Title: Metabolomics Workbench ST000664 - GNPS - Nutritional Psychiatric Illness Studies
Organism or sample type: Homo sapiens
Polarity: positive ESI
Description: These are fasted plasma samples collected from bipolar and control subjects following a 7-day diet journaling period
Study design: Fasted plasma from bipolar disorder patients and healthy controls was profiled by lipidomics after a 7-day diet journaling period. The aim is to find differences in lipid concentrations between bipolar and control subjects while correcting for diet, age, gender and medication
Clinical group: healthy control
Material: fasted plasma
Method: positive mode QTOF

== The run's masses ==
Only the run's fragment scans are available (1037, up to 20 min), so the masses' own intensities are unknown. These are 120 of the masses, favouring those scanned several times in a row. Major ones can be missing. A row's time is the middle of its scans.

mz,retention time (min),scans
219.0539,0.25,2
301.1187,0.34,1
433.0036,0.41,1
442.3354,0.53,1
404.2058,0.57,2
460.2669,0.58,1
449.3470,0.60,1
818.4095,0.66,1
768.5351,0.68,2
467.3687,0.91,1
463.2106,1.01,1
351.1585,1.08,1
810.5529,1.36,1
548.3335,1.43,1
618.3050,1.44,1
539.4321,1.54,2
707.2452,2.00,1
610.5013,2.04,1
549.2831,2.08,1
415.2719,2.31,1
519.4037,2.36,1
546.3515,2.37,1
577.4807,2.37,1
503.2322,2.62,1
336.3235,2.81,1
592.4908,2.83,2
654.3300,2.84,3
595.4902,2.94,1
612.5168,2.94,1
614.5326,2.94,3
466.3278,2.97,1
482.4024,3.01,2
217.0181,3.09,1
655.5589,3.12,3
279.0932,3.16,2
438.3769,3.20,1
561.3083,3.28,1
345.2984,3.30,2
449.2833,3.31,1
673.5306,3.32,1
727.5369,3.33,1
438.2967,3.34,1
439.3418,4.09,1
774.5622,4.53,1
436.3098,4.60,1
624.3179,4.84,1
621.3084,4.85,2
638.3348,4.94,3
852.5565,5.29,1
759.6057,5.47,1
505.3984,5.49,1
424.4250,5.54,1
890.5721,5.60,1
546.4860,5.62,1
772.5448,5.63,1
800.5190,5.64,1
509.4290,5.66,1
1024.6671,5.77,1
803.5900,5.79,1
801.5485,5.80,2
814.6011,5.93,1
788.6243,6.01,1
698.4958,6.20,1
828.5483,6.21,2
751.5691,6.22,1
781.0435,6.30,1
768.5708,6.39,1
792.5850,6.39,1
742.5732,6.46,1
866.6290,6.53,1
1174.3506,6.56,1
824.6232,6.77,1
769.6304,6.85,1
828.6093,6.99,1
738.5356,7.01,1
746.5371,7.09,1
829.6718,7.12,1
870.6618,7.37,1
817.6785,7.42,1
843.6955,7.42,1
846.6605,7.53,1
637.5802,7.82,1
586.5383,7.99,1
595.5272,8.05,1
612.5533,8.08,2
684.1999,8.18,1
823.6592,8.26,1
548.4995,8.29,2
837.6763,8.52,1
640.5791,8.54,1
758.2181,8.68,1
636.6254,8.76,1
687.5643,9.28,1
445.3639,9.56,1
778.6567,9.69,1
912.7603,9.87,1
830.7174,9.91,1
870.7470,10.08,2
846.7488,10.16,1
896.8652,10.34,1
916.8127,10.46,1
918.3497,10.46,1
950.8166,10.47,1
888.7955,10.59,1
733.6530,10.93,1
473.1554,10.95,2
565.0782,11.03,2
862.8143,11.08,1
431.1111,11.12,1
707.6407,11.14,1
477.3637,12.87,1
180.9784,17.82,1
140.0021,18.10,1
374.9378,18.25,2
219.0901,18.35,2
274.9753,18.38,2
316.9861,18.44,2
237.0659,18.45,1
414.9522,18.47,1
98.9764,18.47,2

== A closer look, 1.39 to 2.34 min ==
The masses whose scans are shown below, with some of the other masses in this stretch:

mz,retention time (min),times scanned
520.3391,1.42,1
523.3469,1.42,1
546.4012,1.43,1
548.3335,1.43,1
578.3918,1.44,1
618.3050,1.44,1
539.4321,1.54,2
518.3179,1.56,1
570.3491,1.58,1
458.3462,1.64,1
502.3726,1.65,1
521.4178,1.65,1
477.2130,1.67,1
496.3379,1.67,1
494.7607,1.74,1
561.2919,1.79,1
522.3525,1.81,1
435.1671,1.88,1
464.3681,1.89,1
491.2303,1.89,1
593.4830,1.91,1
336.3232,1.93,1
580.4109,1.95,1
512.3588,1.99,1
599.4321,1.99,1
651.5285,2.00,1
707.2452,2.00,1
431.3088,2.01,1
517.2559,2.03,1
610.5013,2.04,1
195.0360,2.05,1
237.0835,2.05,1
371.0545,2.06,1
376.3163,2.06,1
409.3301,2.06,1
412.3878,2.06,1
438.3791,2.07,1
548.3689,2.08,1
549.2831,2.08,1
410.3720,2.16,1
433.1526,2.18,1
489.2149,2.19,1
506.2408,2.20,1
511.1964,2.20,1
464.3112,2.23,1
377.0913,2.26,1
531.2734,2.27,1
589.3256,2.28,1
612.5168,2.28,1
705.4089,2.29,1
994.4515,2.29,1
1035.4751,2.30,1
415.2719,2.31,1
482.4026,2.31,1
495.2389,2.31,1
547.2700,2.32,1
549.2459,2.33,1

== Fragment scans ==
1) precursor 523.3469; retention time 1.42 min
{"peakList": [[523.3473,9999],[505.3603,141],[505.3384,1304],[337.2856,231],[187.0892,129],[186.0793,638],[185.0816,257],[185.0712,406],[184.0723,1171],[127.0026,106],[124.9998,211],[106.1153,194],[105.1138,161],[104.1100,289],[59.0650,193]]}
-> Best ion formula, uncertain: C25H52N2O7P+. A better scan would help confirm this.
Peak assignments: 127.0026 = C5H3O4+; 184.0723 = C5H15NO4P+; 185.0712 = C11H9N2O+; 185.0816 = C9H13O4+; 505.3384 = C25H50N2O6P+ loss of H2O; 523.3473 = C25H52N2O7P+ precursor

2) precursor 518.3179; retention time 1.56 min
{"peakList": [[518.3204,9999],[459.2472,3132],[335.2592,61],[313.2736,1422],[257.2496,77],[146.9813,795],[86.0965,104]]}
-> Tentatively the lipid LPC 16:0 (C24H50NO7P, [M+Na]+).
Peak assignments: 146.9813 = C2H5NaO4P+; 313.2736 = C19H37O3+; 459.2472 = C21H41NaO7P+ loss of C3H9N; 518.3204 = C24H50NNaO7P+ precursor

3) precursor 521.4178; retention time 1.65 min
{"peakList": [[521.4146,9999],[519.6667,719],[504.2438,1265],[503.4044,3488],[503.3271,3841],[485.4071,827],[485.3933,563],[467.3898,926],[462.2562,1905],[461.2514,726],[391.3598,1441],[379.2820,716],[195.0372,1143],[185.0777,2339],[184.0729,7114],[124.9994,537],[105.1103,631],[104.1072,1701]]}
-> Losses from the precursor: 3 H2O to 467.3898. By mass alone: 104.1072 C5H14NO+.

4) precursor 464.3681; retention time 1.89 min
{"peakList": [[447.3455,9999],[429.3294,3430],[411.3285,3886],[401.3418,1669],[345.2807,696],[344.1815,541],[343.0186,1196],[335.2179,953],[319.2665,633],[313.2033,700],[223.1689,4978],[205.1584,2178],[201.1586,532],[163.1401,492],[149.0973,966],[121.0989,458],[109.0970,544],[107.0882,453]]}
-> Ion C28H50NO4+, likely [M+NH4]+ of C28H46O4; structure open.
Peak assignments: 149.0973 = C10H13O+; 205.1584 = C14H21O+; 223.1689 = C14H23O2+; 319.2665 = C21H35O2+; 345.2807 = C23H37O2+; 401.3418 = C27H45O2+ loss of CH5NO2; 411.3285 = C28H43O2+ loss of 2 H2O + NH3; 447.3455 = C28H47O4+ loss of NH3

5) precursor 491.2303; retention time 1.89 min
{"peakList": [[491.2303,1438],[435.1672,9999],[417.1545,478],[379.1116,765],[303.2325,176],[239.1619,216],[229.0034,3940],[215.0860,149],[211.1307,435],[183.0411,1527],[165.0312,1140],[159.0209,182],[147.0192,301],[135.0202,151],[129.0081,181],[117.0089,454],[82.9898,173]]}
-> Best ion formula, uncertain: C23H41O7P2+.
Peak assignments: 165.0312 = C5H10O4P+; 229.0034 = C5H11O6P2+; 435.1672 = C19H33O7P2+ loss of C4H8; 491.2303 = C23H41O7P2+ precursor

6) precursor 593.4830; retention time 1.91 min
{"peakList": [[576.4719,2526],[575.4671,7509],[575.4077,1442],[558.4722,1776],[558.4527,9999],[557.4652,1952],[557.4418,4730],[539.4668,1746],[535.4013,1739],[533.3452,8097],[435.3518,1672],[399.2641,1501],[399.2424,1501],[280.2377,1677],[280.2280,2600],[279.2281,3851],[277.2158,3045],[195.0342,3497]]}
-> Losses from the precursor: H2O + NH3 to 558.4527, 2 H2O to 557.4652.

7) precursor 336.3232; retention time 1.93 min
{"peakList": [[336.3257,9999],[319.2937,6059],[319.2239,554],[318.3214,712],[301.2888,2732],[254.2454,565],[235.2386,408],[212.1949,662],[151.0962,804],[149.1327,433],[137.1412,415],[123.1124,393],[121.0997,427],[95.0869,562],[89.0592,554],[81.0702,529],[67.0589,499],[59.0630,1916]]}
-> Best ion formula, uncertain: C22H42NO+. A better scan would help confirm this.

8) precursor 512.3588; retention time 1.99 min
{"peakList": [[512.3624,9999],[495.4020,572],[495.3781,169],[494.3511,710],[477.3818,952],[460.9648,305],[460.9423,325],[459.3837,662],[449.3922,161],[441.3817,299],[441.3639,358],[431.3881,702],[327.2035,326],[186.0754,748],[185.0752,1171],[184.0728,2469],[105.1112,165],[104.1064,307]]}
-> Losses from the precursor: H2O to 494.3511. By mass alone: 104.1064 C5H14NO+.

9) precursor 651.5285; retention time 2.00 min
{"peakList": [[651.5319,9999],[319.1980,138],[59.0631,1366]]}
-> Ion formula C38H71N2O6+; adduct and structure open. Another ion of the same compound would help confirm this.

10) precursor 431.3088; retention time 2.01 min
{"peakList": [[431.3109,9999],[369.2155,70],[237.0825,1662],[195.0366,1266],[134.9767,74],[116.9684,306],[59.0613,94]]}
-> Best ion formula, uncertain: C25H44NaO4+. Another ion of the same compound would help confirm this.

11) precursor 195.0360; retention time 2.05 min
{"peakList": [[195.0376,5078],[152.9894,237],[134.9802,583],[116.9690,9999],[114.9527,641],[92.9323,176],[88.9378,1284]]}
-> Likely inorganic or metal-containing ion.

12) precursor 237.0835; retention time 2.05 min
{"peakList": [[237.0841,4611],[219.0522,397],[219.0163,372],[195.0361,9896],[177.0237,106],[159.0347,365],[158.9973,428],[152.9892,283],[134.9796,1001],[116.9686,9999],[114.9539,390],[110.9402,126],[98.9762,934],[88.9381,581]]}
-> Likely inorganic or metal-containing ion.

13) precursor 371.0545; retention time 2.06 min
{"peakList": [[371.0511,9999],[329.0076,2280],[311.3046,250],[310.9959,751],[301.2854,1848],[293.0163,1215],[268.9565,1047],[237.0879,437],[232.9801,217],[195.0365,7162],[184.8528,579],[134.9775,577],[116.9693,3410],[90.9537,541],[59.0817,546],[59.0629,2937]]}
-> Likely metal adduct ion. A better scan would help confirm this.

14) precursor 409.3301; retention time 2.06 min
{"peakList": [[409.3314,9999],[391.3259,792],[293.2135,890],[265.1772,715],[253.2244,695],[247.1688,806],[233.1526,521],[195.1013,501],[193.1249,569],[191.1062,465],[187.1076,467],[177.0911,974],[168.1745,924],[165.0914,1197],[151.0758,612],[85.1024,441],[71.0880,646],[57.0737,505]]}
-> Best ion formula, uncertain: C25H45O4+. A better scan would help confirm this.

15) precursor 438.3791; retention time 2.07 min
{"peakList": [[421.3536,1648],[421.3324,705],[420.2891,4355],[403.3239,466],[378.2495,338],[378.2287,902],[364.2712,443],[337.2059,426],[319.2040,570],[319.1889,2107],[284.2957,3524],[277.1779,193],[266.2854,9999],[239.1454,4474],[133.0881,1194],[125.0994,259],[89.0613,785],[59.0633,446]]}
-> Ion formula C23H52NO6+; adduct and structure open. A better scan would help confirm this.

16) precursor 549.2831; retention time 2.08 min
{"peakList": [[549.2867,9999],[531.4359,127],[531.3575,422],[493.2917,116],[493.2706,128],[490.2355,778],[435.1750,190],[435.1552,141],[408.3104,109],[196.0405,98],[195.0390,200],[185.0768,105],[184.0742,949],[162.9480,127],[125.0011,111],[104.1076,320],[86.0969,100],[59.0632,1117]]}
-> By mass alone: 104.1076 C5H14NO+, 86.0969 C5H12N+.

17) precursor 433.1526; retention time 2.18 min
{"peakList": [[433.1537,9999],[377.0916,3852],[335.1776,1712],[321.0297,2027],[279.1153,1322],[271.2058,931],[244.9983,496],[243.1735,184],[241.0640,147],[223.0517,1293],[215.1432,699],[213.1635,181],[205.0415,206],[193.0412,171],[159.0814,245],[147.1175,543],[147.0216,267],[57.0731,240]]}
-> Losses from the precursor: C4H8 to 377.0916, H3PO4 to 335.1776. By mass alone: 147.1175 C11H15+.

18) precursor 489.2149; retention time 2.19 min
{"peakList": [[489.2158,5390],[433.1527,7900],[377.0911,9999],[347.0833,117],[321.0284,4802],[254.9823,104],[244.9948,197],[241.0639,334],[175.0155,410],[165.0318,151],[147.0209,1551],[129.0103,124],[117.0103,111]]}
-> Best ion formula, uncertain: C23H39O7P2+. Another ion of the same compound would help confirm this.
Peak assignments: 147.0209 = C5H8O3P+; 175.0155 = C6H8O4P+; 321.0284 = C11H15O7P2+; 377.0911 = C15H23O7P2+; 433.1527 = C19H31O7P2+ loss of C4H8; 489.2158 = C23H39O7P2+ precursor

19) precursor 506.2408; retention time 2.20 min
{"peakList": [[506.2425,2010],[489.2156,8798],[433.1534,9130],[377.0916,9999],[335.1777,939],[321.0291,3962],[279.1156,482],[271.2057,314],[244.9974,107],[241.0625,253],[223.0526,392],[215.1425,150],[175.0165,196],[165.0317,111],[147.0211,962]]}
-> Ion C23H42NO7P2+, likely [M+NH4]+ of C23H38O7P2; structure open.
Candidates for C23H38O7P2 [M+NH4]+, with the chance of each: 0.18 CC(C)(C)c1cc(C(C)(C)C)c(OP2OCC3(CO2)COP(=O)(O)OC3)c(C(C)(C)C)c1 (in silico); 0.82 something else
Peak assignments: 147.0211 = C5H8O3P+; 279.1156 = C15H20O3P+; 321.0291 = C11H15O7P2+; 377.0916 = C15H23O7P2+; 433.1534 = C19H31O7P2+ loss of C4H11N; 489.2156 = C23H39O7P2+ loss of NH3; 506.2425 = C23H42NO7P2+ precursor

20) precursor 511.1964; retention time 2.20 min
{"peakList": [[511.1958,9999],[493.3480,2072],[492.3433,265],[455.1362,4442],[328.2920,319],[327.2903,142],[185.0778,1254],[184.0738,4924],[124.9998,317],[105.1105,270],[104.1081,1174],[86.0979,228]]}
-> Appears at about the same time as scan 19, and the two masses fit one molecule, C23H38O7P2, as [M+NH4]+ there and [M+Na]+ here. Without that clue: Losses from the precursor: C4H8 to 455.1362. By mass alone: 104.1081 C5H14NO+.

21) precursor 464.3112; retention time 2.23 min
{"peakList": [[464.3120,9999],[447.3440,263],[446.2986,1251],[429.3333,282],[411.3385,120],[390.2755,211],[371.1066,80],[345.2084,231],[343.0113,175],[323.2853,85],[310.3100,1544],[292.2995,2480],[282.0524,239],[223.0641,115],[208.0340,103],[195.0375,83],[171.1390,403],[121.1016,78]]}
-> Likely the lipid LPE O-18:2 (C23H46NO6P, [M+H]+).
Peak assignments: 171.1390 = C10H19O2+; 292.2995 = C20H38N+; 310.3100 = C20H40NO+; 390.2755 = C20H41NO4P+ loss of C3H6O2; 464.3120 = C23H47NO6P+ precursor

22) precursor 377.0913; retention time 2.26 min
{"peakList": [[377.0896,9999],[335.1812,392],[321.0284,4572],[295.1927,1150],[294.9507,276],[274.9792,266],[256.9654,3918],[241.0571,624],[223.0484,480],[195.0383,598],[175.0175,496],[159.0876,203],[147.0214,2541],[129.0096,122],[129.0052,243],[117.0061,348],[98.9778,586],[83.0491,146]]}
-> Likely iron adduct ion: FeC17H23NO5+.

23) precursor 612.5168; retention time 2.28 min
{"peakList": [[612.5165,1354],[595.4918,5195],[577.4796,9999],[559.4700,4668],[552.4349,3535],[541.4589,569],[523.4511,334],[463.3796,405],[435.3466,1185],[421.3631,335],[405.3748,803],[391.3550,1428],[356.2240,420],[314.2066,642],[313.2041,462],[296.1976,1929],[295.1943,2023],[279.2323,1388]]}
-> Ion C36H70NO6+, likely [M+NH4]+ of C36H66O6; structure open.
Peak assignments: 279.2323 = C18H31O2+; 391.3550 = C26H47O2+; 405.3748 = C27H49O2+; 541.4589 = C36H61O3+; 559.4700 = C36H63O4+ loss of 2 H2O + NH3; 577.4796 = C36H65O5+ loss of H2O + NH3; 595.4918 = C36H67O6+ loss of NH3; 612.5165 = C36H70NO6+ precursor

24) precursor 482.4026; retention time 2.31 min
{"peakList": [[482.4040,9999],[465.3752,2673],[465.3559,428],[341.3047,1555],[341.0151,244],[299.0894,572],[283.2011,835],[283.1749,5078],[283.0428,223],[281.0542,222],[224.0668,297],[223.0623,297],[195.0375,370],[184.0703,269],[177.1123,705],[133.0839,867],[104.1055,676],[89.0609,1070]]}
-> Ion formula C25H56NO7+; adduct and structure open. A better scan would help confirm this.

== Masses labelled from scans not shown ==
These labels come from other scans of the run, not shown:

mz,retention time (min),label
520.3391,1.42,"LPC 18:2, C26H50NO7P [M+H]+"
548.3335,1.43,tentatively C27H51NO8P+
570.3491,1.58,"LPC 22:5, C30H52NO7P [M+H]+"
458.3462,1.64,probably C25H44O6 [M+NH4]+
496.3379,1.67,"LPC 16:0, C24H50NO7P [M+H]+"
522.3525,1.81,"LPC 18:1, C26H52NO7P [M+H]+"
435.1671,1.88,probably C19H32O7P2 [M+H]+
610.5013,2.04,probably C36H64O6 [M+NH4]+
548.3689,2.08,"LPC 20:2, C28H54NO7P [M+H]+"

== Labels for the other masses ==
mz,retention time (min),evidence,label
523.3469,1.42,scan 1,tentatively C25H52N2O7P+
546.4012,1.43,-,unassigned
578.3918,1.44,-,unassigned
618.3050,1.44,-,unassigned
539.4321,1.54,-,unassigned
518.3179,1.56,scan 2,"tentatively LPC 16:0, C24H50NO7P [M+Na]+"
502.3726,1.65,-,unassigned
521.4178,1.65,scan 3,unassigned
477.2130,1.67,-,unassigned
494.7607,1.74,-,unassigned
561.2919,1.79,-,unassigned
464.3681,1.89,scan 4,probably C28H46O4 [M+NH4]+
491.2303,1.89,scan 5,tentatively C23H41O7P2+
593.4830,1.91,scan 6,unassigned
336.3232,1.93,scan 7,tentatively C22H42NO+
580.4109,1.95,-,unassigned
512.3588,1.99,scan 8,unassigned
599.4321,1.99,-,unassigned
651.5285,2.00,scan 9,probably C38H71N2O6+
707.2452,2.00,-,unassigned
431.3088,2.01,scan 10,tentatively C25H44NaO4+
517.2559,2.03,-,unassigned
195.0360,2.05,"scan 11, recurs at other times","probably an inorganic or metal-containing ion (perhaps background, or a peak's tail)"
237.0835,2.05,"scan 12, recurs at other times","probably an inorganic or metal-containing ion (perhaps background, or a peak's tail)"
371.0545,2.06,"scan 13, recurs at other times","probably a metal adduct ion (perhaps background, or a peak's tail)"
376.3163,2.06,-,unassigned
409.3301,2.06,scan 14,tentatively C25H45O4+
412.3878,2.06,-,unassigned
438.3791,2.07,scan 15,probably C23H52NO6+
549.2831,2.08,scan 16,unassigned
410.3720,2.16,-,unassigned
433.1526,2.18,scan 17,unassigned
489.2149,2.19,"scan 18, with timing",probably [M+H]+ of the molecule that gives 506.2408 (C23H38O7P2)
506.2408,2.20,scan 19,probably C23H38O7P2 [M+NH4]+
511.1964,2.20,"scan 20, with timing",probably [M+Na]+ of the molecule that gives 506.2408 (C23H38O7P2)
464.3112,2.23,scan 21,"likely LPE O-18:2, C23H46NO6P [M+H]+"
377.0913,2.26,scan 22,probably an iron adduct ion
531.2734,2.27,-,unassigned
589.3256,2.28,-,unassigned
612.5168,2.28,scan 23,probably C36H66O6 [M+NH4]+
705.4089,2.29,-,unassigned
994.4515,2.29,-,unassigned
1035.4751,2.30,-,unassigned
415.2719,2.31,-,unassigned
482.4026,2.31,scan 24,probably C25H56NO7+
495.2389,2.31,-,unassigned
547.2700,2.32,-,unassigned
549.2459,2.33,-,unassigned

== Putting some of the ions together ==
- At 2.20 min, 3 masses probably come from one molecule, C23H38O7P2: 506.2408 [M+NH4]+, 489.2149 [M+H]+ and 511.1964 [M+Na]+.